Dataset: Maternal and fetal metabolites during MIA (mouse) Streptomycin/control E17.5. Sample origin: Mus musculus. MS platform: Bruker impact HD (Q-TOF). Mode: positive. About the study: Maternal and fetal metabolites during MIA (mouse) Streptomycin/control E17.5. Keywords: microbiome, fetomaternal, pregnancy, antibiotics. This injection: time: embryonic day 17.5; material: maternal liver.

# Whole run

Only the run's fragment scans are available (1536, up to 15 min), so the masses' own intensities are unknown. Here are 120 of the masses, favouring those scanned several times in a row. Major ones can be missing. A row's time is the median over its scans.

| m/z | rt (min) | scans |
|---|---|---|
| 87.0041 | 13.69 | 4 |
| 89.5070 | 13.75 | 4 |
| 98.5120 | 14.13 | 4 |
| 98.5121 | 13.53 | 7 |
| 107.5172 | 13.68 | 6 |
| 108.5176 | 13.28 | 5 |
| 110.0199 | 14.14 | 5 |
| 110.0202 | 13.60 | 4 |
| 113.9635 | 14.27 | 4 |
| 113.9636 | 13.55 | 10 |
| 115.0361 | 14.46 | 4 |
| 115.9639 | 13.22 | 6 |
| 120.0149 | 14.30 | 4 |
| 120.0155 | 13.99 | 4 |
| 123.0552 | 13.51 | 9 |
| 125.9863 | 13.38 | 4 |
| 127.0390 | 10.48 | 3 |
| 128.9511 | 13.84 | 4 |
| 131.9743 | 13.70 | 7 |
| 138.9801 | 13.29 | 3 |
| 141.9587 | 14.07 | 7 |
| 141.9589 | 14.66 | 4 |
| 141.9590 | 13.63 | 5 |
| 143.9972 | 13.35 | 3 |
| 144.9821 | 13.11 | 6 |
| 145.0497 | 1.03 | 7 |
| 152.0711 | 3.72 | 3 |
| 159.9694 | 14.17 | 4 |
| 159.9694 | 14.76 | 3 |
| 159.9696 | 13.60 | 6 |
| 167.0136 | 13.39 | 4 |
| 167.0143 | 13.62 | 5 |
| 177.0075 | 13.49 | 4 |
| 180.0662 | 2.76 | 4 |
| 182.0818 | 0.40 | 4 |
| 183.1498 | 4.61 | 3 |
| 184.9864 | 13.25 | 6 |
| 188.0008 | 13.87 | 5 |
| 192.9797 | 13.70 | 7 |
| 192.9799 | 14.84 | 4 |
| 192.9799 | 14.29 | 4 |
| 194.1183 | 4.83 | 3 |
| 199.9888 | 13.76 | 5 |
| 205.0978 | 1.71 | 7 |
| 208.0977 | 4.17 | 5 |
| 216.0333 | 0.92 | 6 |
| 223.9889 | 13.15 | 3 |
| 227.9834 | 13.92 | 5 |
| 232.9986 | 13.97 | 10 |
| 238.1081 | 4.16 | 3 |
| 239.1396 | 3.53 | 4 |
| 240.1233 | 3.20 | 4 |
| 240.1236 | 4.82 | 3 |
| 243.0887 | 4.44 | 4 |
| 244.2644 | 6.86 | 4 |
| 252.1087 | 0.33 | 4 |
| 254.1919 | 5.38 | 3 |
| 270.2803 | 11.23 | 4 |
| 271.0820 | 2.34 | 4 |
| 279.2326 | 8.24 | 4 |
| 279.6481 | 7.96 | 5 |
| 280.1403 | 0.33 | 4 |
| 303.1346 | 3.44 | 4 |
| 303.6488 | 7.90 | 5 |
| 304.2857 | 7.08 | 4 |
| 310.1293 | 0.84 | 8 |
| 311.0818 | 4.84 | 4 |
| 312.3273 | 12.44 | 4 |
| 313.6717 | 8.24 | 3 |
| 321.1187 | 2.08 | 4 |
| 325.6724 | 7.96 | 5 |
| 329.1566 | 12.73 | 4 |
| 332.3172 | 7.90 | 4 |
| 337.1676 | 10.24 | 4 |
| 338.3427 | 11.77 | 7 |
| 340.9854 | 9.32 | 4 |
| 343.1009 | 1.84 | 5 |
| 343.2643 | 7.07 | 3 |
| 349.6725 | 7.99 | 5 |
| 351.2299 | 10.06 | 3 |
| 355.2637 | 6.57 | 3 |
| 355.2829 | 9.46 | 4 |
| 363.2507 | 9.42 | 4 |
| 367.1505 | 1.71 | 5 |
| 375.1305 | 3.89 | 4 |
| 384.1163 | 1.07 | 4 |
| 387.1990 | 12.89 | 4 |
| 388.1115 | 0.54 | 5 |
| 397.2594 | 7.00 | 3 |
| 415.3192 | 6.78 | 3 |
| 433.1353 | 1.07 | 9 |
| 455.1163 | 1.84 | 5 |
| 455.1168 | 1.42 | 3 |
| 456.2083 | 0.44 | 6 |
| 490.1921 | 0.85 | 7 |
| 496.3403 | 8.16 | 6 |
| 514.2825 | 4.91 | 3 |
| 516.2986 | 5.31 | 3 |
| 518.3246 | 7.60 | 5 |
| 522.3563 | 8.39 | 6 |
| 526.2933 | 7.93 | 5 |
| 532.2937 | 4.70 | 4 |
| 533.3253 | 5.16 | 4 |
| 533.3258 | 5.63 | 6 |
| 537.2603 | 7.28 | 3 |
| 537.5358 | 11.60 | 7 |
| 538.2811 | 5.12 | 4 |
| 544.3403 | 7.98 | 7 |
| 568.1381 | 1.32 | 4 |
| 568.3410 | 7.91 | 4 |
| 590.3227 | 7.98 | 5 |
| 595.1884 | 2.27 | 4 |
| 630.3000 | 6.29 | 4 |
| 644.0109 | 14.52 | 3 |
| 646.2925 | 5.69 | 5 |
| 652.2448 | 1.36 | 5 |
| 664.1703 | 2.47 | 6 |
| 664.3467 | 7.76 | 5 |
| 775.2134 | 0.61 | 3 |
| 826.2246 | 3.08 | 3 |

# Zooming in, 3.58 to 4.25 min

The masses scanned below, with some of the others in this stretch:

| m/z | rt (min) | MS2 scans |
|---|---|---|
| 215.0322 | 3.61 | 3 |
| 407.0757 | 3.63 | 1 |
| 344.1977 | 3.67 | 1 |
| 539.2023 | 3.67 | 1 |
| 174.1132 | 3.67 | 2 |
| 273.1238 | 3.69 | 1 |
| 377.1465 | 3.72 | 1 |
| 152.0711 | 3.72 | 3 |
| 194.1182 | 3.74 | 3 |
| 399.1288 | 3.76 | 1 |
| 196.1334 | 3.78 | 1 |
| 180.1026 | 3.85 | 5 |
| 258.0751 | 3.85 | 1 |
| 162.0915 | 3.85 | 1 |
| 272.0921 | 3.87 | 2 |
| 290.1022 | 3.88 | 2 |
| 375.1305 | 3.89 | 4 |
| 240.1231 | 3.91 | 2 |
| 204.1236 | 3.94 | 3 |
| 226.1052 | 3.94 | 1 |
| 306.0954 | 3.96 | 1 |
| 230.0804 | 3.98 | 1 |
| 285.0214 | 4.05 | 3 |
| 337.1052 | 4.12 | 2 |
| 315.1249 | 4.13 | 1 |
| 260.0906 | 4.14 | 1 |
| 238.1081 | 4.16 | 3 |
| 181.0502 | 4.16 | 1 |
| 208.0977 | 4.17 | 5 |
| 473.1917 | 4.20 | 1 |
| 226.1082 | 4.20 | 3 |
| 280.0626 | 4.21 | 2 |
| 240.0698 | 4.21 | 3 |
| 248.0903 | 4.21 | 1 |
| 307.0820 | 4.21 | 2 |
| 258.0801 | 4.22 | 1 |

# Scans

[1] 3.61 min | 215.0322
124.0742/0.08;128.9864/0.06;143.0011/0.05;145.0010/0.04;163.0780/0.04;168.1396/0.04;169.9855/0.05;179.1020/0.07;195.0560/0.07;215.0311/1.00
Ion formula probably C10H8NaO4+. This ion alone may not settle the call.

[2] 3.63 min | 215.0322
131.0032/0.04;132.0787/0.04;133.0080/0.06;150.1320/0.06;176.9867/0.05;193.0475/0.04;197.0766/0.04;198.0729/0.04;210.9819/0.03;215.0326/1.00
Ion formula probably C10H8NaO4+. This ion alone may not settle the call.

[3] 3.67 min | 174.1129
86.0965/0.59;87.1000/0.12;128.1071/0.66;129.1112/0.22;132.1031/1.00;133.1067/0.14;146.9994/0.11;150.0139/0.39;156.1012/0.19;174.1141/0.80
C8H16NO3+; most likely C8H15NO3 as [M+H]+. No structure assigned. This scan alone may not settle the call. (p = 0.81).
Fragment ions:
- 86.0965 C5H12N+
- 128.1071 C7H14NO+
- 132.1031 C6H14NO2+
- 156.1012 C8H14NO2+
- 174.1141 C8H16NO3+ precursor
Candidates for C8H15NO3 [M+H]+, with the chance of each:
- 47% N-acetyl-l-leucine, CC(=O)NC(CC(C)C)C(=O)O
- 3% N-acetyl-d-norleucine, CCCCC(NC(C)=O)C(=O)O
- 50% something else

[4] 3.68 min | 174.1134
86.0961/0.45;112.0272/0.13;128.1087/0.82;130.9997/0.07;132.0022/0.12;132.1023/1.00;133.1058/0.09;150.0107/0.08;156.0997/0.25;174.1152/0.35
Ion formula probably C8H16NO3+. This scan alone may not settle the call. (p = 0.72).
Fragment ions:
- 86.0961 C5H12N+
- 132.1023 C6H14NO2+
Candidates for C8H15NO3 [M+H]+, with the chance of each:
- 37% N-acetyl-l-leucine, CC(=O)NC(CC(C)C)C(=O)O
- 63% something else

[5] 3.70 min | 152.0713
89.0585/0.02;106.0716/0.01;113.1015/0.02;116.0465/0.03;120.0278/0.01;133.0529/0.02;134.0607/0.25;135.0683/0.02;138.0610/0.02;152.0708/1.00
C8H10NO2+; most likely C8H9NO2 as [M+H]+. No structure assigned. This scan alone may not settle the call. (p = 0.85).
Fragment ions:
- 134.0607 C8H8NO+
- 152.0708 C8H10NO2+ precursor

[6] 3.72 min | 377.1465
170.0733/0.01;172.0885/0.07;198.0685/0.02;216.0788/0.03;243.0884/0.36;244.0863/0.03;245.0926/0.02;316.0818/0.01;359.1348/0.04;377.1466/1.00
Likely Riboflavin, Cc1cc2nc3c(=O)[nH]c(=O)nc-3n(CC(O)C(O)C(O)CO)c2cc1C (C17H20N4O6, [M+H]+). (p = 0.78). Class: Pteridines and derivatives.
Fragment ions:
- 244.0863 C16H10N3+
- 359.1348 C17H19N4O5+
- 377.1466 C17H21N4O6+ precursor
Candidates for C17H20N4O6 [M+H]+, with the chance of each:
- 78% Riboflavin, Cc1cc2nc3c(=O)[nH]c(=O)nc-3n(CC(O)C(O)C(O)CO)c2cc1C
- 22% something else

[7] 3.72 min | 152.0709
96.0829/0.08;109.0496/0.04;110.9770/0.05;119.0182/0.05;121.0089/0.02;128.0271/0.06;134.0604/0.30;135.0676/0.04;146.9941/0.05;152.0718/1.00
C8H10NO2+; most likely C8H9NO2 as [M+H]+. No structure assigned. (p = 0.92).
Fragment ions:
- 134.0604 C8H8NO+
- 152.0718 C8H10NO2+ precursor

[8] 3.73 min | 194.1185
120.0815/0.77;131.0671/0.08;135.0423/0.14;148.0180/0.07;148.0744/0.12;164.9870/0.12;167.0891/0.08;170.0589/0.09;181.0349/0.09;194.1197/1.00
C11H16NO2+; most likely C11H15NO2 as [M+H]+. No structure assigned. (p = 0.82).
Fragment ions:
- 120.0815 C8H10N+
- 194.1197 C11H16NO2+ precursor

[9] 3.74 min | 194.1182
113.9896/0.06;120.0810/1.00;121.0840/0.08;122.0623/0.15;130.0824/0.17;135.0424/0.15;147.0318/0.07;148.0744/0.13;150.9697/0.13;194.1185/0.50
C11H16NO2+; most likely C11H15NO2 as [M+H]+. No structure assigned. This scan alone may not settle the call. (p = 0.85).
Fragment ions:
- 120.0810 C8H10N+
- 194.1185 C11H16NO2+ precursor
Candidates for C11H15NO2 [M+H]+, with the chance of each:
- 25% Ethyl L-phenylalanate, CCOC(=O)C(N)Cc1ccccc1
- 75% something else

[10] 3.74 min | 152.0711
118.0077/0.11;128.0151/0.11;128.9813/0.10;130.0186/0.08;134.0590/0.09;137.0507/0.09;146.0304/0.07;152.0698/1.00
Composition C8H10NO2+; not identified further.

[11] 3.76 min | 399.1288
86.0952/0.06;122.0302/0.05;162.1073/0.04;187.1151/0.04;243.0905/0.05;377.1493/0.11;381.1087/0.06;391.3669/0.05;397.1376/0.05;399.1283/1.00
Appears at about the same time as scan 6, and together they fit one molecule, C17H20N4O6, as [M+H]+ there and [M+Na]+ here. That would make the ion C17H20N4NaO6+.

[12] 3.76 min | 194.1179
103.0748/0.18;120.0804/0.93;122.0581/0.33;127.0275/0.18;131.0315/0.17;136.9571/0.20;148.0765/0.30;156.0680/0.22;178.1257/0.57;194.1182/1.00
C11H16NO2+; most likely C11H15NO2 as [M+H]+. No structure assigned.

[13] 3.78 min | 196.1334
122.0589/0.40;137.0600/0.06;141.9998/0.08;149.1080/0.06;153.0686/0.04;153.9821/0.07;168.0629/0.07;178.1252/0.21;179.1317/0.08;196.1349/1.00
Composition C11H18NO2+; not identified further.

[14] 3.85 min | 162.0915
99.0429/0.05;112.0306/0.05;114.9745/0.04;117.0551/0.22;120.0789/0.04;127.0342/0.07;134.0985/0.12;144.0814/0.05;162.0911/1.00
C10H12NO+; most likely C10H11NO as [M+H]+. No structure assigned.

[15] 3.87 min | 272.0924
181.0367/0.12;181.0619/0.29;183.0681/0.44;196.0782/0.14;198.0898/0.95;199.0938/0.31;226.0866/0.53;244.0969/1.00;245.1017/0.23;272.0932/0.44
C15H14NO4+; most likely C15H13NO4 as [M+H]+. No structure assigned.

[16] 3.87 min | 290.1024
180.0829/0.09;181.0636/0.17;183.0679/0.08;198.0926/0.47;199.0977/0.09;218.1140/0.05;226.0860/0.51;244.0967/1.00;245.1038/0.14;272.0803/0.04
C15H16NO5+; most likely C15H15NO5 as [M+H]+. No structure assigned. (p = 0.84).
Fragment ions:
- 198.0926 C13H12NO+
- 226.0860 C14H12NO2+
- 244.0967 C14H14NO3+

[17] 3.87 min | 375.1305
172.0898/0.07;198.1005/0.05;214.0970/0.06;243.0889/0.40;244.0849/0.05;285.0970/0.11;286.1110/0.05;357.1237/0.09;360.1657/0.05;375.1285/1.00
C17H19N4O6+; most likely C17H18N4O6 as [M+H]+. No structure assigned. (p = 0.79).
Fragment ions:
- 214.0970 C12H12N3O+
- 243.0889 C12H11N4O2+
- 285.0970 C14H13N4O3+
- 375.1285 C17H19N4O6+ precursor
Candidates for C17H18N4O6 [M+H]+, with the chance of each:
- 15% Vitamin B2 aldehyde, Cc1cc2nc3c(=O)[nH]c(=O)nc-3n(CC(O)C(O)C(O)C=O)c2cc1C
- 7% 1-(a-ribofuranosyl)-lumichrome, Cc1cc2nc3c(=O)[nH]c(=O)n(C4OC(CO)C(O)C4O)c3nc2cc1C
- 6% Cc1cc2nc3c(=O)[nH]c(=O)nc-3n(CC(O)C(O)C(=O)CO)c2cc1C
- 3% Cc1cc2nc3c(=O)n(C4OC(CO)C(O)C4O)c(=O)nc-3[nH]c2cc1C (in silico)
- 69% something else

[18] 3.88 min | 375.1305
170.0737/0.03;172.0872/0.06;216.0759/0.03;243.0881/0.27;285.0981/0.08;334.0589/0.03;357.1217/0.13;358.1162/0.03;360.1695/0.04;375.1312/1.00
C17H19N4O6+; most likely C17H18N4O6 as [M+H]+. No structure assigned. (p = 0.83). Class: Pteridines and derivatives.
Fragment ions:
- 172.0872 C10H10N3+
- 216.0759 C11H10N3O2+
- 243.0881 C12H11N4O2+
- 285.0981 C14H13N4O3+
- 357.1217 C17H17N4O5+
- 375.1312 C17H19N4O6+ precursor
Candidates for C17H18N4O6 [M+H]+, with the chance of each:
- 14% Vitamin B2 aldehyde, Cc1cc2nc3c(=O)[nH]c(=O)nc-3n(CC(O)C(O)C(O)C=O)c2cc1C
- 11% 1-(a-ribofuranosyl)-lumichrome, Cc1cc2nc3c(=O)[nH]c(=O)n(C4OC(CO)C(O)C4O)c3nc2cc1C
- 8% Cc1cc2nc3c(=O)[nH]c(=O)nc-3n(CC(O)C(O)C(=O)CO)c2cc1C
- 4% Cc1cc2nc3c(=O)[nH]c(=O)nc-3n(C3OC(CO)C(O)C3O)c2cc1C
- 3% Cc1cc2nc3c(=O)[nH]c(=O)nc-3n(CC3OC(O)C(O)C3O)c2cc1C
- 60% something else

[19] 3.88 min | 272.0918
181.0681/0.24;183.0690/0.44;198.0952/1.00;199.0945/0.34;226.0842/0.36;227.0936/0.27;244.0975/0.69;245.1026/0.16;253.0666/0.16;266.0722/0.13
Comes out with scan 16, and the two masses fit one molecule, C15H15NO5, as [M+H]+ there and [M+H-H2O]+ here. That would make the ion C15H14NO4+.

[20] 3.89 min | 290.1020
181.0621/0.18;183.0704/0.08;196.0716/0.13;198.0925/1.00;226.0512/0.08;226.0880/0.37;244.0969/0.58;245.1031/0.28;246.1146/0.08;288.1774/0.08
Ion formula probably C15H16NO5+. This ion alone may not settle the call. (p = 0.72).
Fragment ions:
- 198.0925 C13H12NO+
- 226.0512 C13H8NO3+
- 226.0880 C14H12NO2+
- 244.0969 C14H14NO3+
- 246.1146 C14H16NO3+

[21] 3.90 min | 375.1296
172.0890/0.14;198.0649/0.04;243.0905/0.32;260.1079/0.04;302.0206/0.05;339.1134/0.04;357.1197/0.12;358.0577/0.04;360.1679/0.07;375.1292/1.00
Ion formula probably C17H19N4O6+. (p = 0.58). Class: Pteridines and derivatives.
Fragment ions:
- 357.1197 C17H17N4O5+
- 375.1292 C17H19N4O6+ precursor
Candidates for C17H18N4O6 [M+H]+, with the chance of each:
- 15% Vitamin B2 aldehyde, Cc1cc2nc3c(=O)[nH]c(=O)nc-3n(CC(O)C(O)C(O)C=O)c2cc1C
- 8% Cc1cc2nc3c(=O)[nH]c(=O)nc-3n(CC(O)C(O)C(=O)CO)c2cc1C
- 6% 1-(a-ribofuranosyl)-lumichrome, Cc1cc2nc3c(=O)[nH]c(=O)n(C4OC(CO)C(O)C4O)c3nc2cc1C
- 71% something else

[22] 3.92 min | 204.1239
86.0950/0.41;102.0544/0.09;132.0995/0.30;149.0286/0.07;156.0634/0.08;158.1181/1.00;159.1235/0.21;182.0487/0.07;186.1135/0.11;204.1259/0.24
Composition C9H18NO4+; not identified further. (p = 0.98). Class: Carboxylic acids and derivatives. This scan alone may not settle the call.
Fragment ions:
- 102.0544 C4H8NO2+
- 158.1181 C8H16NO2+
- 186.1135 C9H16NO3+
- 204.1259 C9H18NO4+ precursor

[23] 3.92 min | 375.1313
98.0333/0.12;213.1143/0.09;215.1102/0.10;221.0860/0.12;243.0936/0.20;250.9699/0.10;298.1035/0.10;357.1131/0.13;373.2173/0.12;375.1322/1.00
Ion formula probably C17H19N4O6+. This scan alone may not settle the call.

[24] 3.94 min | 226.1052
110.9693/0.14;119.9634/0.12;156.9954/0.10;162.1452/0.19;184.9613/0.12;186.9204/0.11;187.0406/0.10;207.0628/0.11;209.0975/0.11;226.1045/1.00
Composition C9H17NNaO4+; not identified further. This ion alone may not settle the call.

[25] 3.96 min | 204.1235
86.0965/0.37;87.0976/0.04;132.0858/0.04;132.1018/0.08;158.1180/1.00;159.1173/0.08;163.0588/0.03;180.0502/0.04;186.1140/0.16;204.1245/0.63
Composition C9H18NO4+; not identified further. (p = 0.92). Class: Carboxylic acids and derivatives.
Fragment ions:
- 86.0965 C5H12N+
- 132.1018 C6H14NO2+
- 158.1180 C8H16NO2+
- 186.1140 C9H16NO3+
- 204.1245 C9H18NO4+ precursor

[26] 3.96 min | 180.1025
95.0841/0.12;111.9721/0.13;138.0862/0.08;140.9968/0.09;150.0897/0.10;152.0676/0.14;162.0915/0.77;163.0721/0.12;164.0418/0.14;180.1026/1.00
C10H14NO2+; most likely C10H13NO2 as [M+H]+. No structure assigned.

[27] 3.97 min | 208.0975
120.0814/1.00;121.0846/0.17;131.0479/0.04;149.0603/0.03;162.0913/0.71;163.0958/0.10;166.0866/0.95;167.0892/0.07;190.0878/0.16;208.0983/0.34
Neutral formula C11H13NO3 ([M+H]+); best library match N-acetylphenylalanine, SMILES CC(=O)NC(Cc1ccccc1)C(=O)O. Class: Organic acids and derivatives > Carboxylic acids and derivatives.
Fragment ions:
- 120.0814 C8H10N+ phenylalanine immonium
- 149.0603 C9H9O2+ from *C(Cc1ccccc1)C(=O)O
- 162.0913 C10H12NO+
- 166.0866 C9H12NO2+
- 190.0878 C11H12NO2+
- 208.0983 C11H14NO3+ precursor

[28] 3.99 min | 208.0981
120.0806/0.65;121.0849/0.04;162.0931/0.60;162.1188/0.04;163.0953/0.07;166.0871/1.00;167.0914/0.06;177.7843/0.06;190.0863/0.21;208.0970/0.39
C11H13NO3, seen as [M+H]+. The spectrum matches N-acetylphenylalanine, CC(=O)NC(Cc1ccccc1)C(=O)O (MSI level 2).
Fragment ions:
- 120.0806 C8H10N+ phenylalanine immonium
- 166.0871 C9H12NO2+
- 190.0863 C11H12NO2+
- 208.0970 C11H14NO3+ precursor

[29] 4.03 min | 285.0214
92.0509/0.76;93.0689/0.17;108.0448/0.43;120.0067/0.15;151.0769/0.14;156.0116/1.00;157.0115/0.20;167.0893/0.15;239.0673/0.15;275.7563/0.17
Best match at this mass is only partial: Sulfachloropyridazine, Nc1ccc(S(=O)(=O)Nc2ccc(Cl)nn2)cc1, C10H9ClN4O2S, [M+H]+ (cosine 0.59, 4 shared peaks). No formula scored well.

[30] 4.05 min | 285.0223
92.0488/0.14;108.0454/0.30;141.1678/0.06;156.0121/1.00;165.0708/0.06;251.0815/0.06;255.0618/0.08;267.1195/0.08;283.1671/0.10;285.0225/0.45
[M+H]+ of C10H9ClN4O2S; best candidate, uncertain: Sulfachloropyridazine, Nc1ccc(S(=O)(=O)Nc2ccc(Cl)nn2)cc1. (p = 0.58). Class: Benzene and substituted derivatives.
Fragment ions:
- 92.0488 C6H6N+
- 108.0454 C6H6NO+
- 156.0121 C6H6NO2S+
- 285.0225 C10H10ClN4O2S+ precursor
Candidates for C10H9ClN4O2S [M+H]+, with the chance of each:
- 58% Sulfachloropyridazine, Nc1ccc(S(=O)(=O)Nc2ccc(Cl)nn2)cc1
- 33% Sulfaclozine, Nc1ccc(S(=O)(=O)Nc2cncc(Cl)n2)cc1
- 4% sulfachlorpyrazine, Nc1ccc(S(=O)(=O)Nc2cnc(Cl)cn2)cc1
- 5% something else

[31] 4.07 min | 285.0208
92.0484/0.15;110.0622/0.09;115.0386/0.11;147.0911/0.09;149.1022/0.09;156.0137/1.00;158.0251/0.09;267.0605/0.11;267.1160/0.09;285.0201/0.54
Composition C10H10ClN4O2S+; not identified further. Much of the strong signal is not assigned to this ion.

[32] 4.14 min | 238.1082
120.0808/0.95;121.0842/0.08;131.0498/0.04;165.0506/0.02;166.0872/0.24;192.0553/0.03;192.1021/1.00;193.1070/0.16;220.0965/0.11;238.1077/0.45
[M+H]+ of C12H15NO4; best candidate, uncertain: N-lactoyl-phenylalanine, CC(O)C(=O)NC(Cc1ccccc1)C(=O)O. (p = 0.55). Class: Carboxylic acids and derivatives.
Fragment ions:
- 120.0808 C8H10N+
- 166.0872 C9H12NO2+
- 192.1021 C11H14NO2+
- 220.0965 C12H14NO3+
- 238.1077 C12H16NO4+ precursor
Candidates for C12H15NO4 [M+H]+, with the chance of each:
- 55% N-lactoyl-phenylalanine, CC(O)C(=O)NC(Cc1ccccc1)C(=O)O
- 7% 3-hydroxypropionyl phenylalanine, O=C(CCO)NC(Cc1ccccc1)C(=O)O
- 38% something else

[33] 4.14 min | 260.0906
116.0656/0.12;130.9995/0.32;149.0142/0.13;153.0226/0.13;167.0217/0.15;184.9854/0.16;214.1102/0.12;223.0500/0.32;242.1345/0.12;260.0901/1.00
Elutes with scan 32, and the two masses fit one molecule, C12H15NO4, as [M+H]+ there and [M+Na]+ here. So this ion is probably C12H15NNaO4+.

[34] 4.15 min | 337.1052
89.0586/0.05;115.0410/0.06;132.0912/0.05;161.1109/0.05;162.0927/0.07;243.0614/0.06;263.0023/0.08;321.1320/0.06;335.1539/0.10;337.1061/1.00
Ion formula probably C18H18NaO5+. This scan alone may not settle the call.

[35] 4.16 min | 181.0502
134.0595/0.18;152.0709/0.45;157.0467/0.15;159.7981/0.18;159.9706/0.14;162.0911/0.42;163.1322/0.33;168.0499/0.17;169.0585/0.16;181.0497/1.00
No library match. No formula scored well.

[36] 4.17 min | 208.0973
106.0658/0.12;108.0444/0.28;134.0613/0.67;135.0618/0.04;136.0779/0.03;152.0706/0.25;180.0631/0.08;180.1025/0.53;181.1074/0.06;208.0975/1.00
Level 3: related to the [M+H-H2O]+ ion of 3-[5-acetyl-4-(carboxymethyl)-1H-pyrrol-3-yl]propanoic acid, CC(=O)c1[nH]cc(CCC(=O)O)c1CC(=O)O, with +H2 -O (-13.9793 Da). Ion formula C11H14NO3+. The link is tentative.
Fragment ions:
- 106.0658 C7H8N+
- 134.0613 C8H8NO+
- 152.0706 C8H10NO2+
- 180.1025 C10H14NO2+
- 208.0975 C11H14NO3+ precursor

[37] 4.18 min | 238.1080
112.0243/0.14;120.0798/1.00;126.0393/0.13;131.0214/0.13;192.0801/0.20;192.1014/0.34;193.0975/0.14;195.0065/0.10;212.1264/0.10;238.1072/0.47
C12H16NO4+; most likely C12H15NO4 as [M+H]+. No structure assigned. (p = 0.83).
Fragment ions:
- 120.0798 C8H10N+
- 192.1014 C11H14NO2+
- 238.1072 C12H16NO4+ precursor
Candidates for C12H15NO4 [M+H]+, with the chance of each:
- 16% N-lactoyl-phenylalanine, CC(O)C(=O)NC(Cc1ccccc1)C(=O)O
- 3% 2-[(2-methoxyacetyl)amino]-3-phenylpropanoic acid, COCC(=O)NC(Cc1ccccc1)C(=O)O
- 3% 3-hydroxypropionyl phenylalanine, O=C(CCO)NC(Cc1ccccc1)C(=O)O
- 78% something else

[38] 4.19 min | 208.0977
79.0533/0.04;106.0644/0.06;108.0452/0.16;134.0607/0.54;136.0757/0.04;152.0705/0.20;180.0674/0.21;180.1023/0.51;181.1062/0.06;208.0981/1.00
Composition C11H14NO3+; not identified further. (p = 1.00).
Fragment ions:
- 79.0533 C6H7+
- 106.0644 C7H8N+
- 108.0452 C6H6NO+
- 134.0607 C8H8NO+
- 136.0757 C8H10NO+
- 152.0705 C8H10NO2+
- 180.0674 C9H10NO3+
- 180.1023 C10H14NO2+
- 208.0981 C11H14NO3+ precursor

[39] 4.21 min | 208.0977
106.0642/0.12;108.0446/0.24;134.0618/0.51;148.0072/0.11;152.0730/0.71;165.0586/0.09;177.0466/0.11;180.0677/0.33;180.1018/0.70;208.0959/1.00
Ion formula probably C11H14NO3+. This ion alone may not settle the call.

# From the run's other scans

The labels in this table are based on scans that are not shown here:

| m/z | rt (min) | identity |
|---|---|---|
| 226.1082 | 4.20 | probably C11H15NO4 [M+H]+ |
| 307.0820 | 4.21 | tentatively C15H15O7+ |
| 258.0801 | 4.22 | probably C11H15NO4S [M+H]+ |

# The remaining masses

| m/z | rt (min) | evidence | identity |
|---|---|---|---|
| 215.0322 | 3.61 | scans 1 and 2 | tentatively C10H8NaO4+ |
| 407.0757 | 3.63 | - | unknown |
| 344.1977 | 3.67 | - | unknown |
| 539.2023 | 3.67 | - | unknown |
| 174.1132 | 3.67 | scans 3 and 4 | probably C8H15NO3 [M+H]+ |
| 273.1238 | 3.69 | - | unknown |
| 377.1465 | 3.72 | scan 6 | likely Riboflavin, C17H20N4O6 [M+H]+ |
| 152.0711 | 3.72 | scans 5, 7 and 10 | probably C8H9NO2 [M+H]+ |
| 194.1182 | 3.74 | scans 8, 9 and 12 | probably C11H15NO2 [M+H]+ |
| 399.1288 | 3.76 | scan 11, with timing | probably [M+Na]+ of the molecule that gives 377.1465 (likely Riboflavin) |
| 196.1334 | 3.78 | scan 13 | probably C11H18NO2+ |
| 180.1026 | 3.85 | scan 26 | probably C10H13NO2 [M+H]+ |
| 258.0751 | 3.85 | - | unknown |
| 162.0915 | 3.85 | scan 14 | probably C10H11NO [M+H]+ |
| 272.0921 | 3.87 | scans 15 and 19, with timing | probably [M+H-H2O]+ of the molecule that gives 290.1022 (C15H15NO5) |
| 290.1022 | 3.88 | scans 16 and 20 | probably C15H15NO5 [M+H]+ |
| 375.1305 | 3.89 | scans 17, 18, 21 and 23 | probably C17H18N4O6 [M+H]+ |
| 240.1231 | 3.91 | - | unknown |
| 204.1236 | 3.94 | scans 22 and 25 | probably C9H18NO4+ |
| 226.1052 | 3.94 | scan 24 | probably C9H17NNaO4+ |
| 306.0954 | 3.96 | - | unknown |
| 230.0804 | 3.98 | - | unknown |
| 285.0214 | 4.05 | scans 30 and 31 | tentatively Sulfachloropyridazine, C10H9ClN4O2S [M+H]+, often an added standard |
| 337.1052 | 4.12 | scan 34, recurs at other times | tentatively C18H18NaO5+ (perhaps background, or a peak's tail) |
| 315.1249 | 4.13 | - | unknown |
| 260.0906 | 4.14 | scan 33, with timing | probably [M+Na]+ of the molecule that gives 238.1081 (tentatively N-lactoyl-phenylalanine) |
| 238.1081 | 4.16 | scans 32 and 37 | tentatively N-lactoyl-phenylalanine, C12H15NO4 [M+H]+ |
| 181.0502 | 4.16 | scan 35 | unknown |
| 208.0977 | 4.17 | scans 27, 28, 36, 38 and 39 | putatively N-acetylphenylalanine, C11H13NO3 [M+H]+ |
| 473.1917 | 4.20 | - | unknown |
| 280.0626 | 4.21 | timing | probably [M+Na]+ of the molecule that gives 258.0801 (C11H15NO4S) |
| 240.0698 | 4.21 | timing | probably [M+H-H2O]+ of the molecule that gives 258.0801 (C11H15NO4S) |
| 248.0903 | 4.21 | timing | probably [M+Na]+ of the molecule that gives 226.1082 (C11H15NO4) |

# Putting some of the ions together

- At 3.72 min, 2 masses probably come from one molecule, likely Riboflavin (C17H20N4O6): 377.1465 [M+H]+ and 399.1288 [M+Na]+.
- At 3.88 min, 2 masses probably come from one molecule, C15H15NO5: 290.1022 [M+H]+ and 272.0921 [M+H-H2O]+.
- At 4.16 min, 2 masses probably come from one molecule, tentatively N-lactoyl-phenylalanine (C12H15NO4): 238.1081 [M+H]+ and 260.0906 [M+Na]+.
- At 4.20 min, 2 masses probably come from one molecule, C11H15NO4: 226.1082 [M+H]+ and 248.0903 [M+Na]+.
- At 4.22 min, 3 masses probably come from one molecule, C11H15NO4S: 258.0801 [M+H]+, 280.0626 [M+Na]+ and 240.0698 [M+H-H2O]+.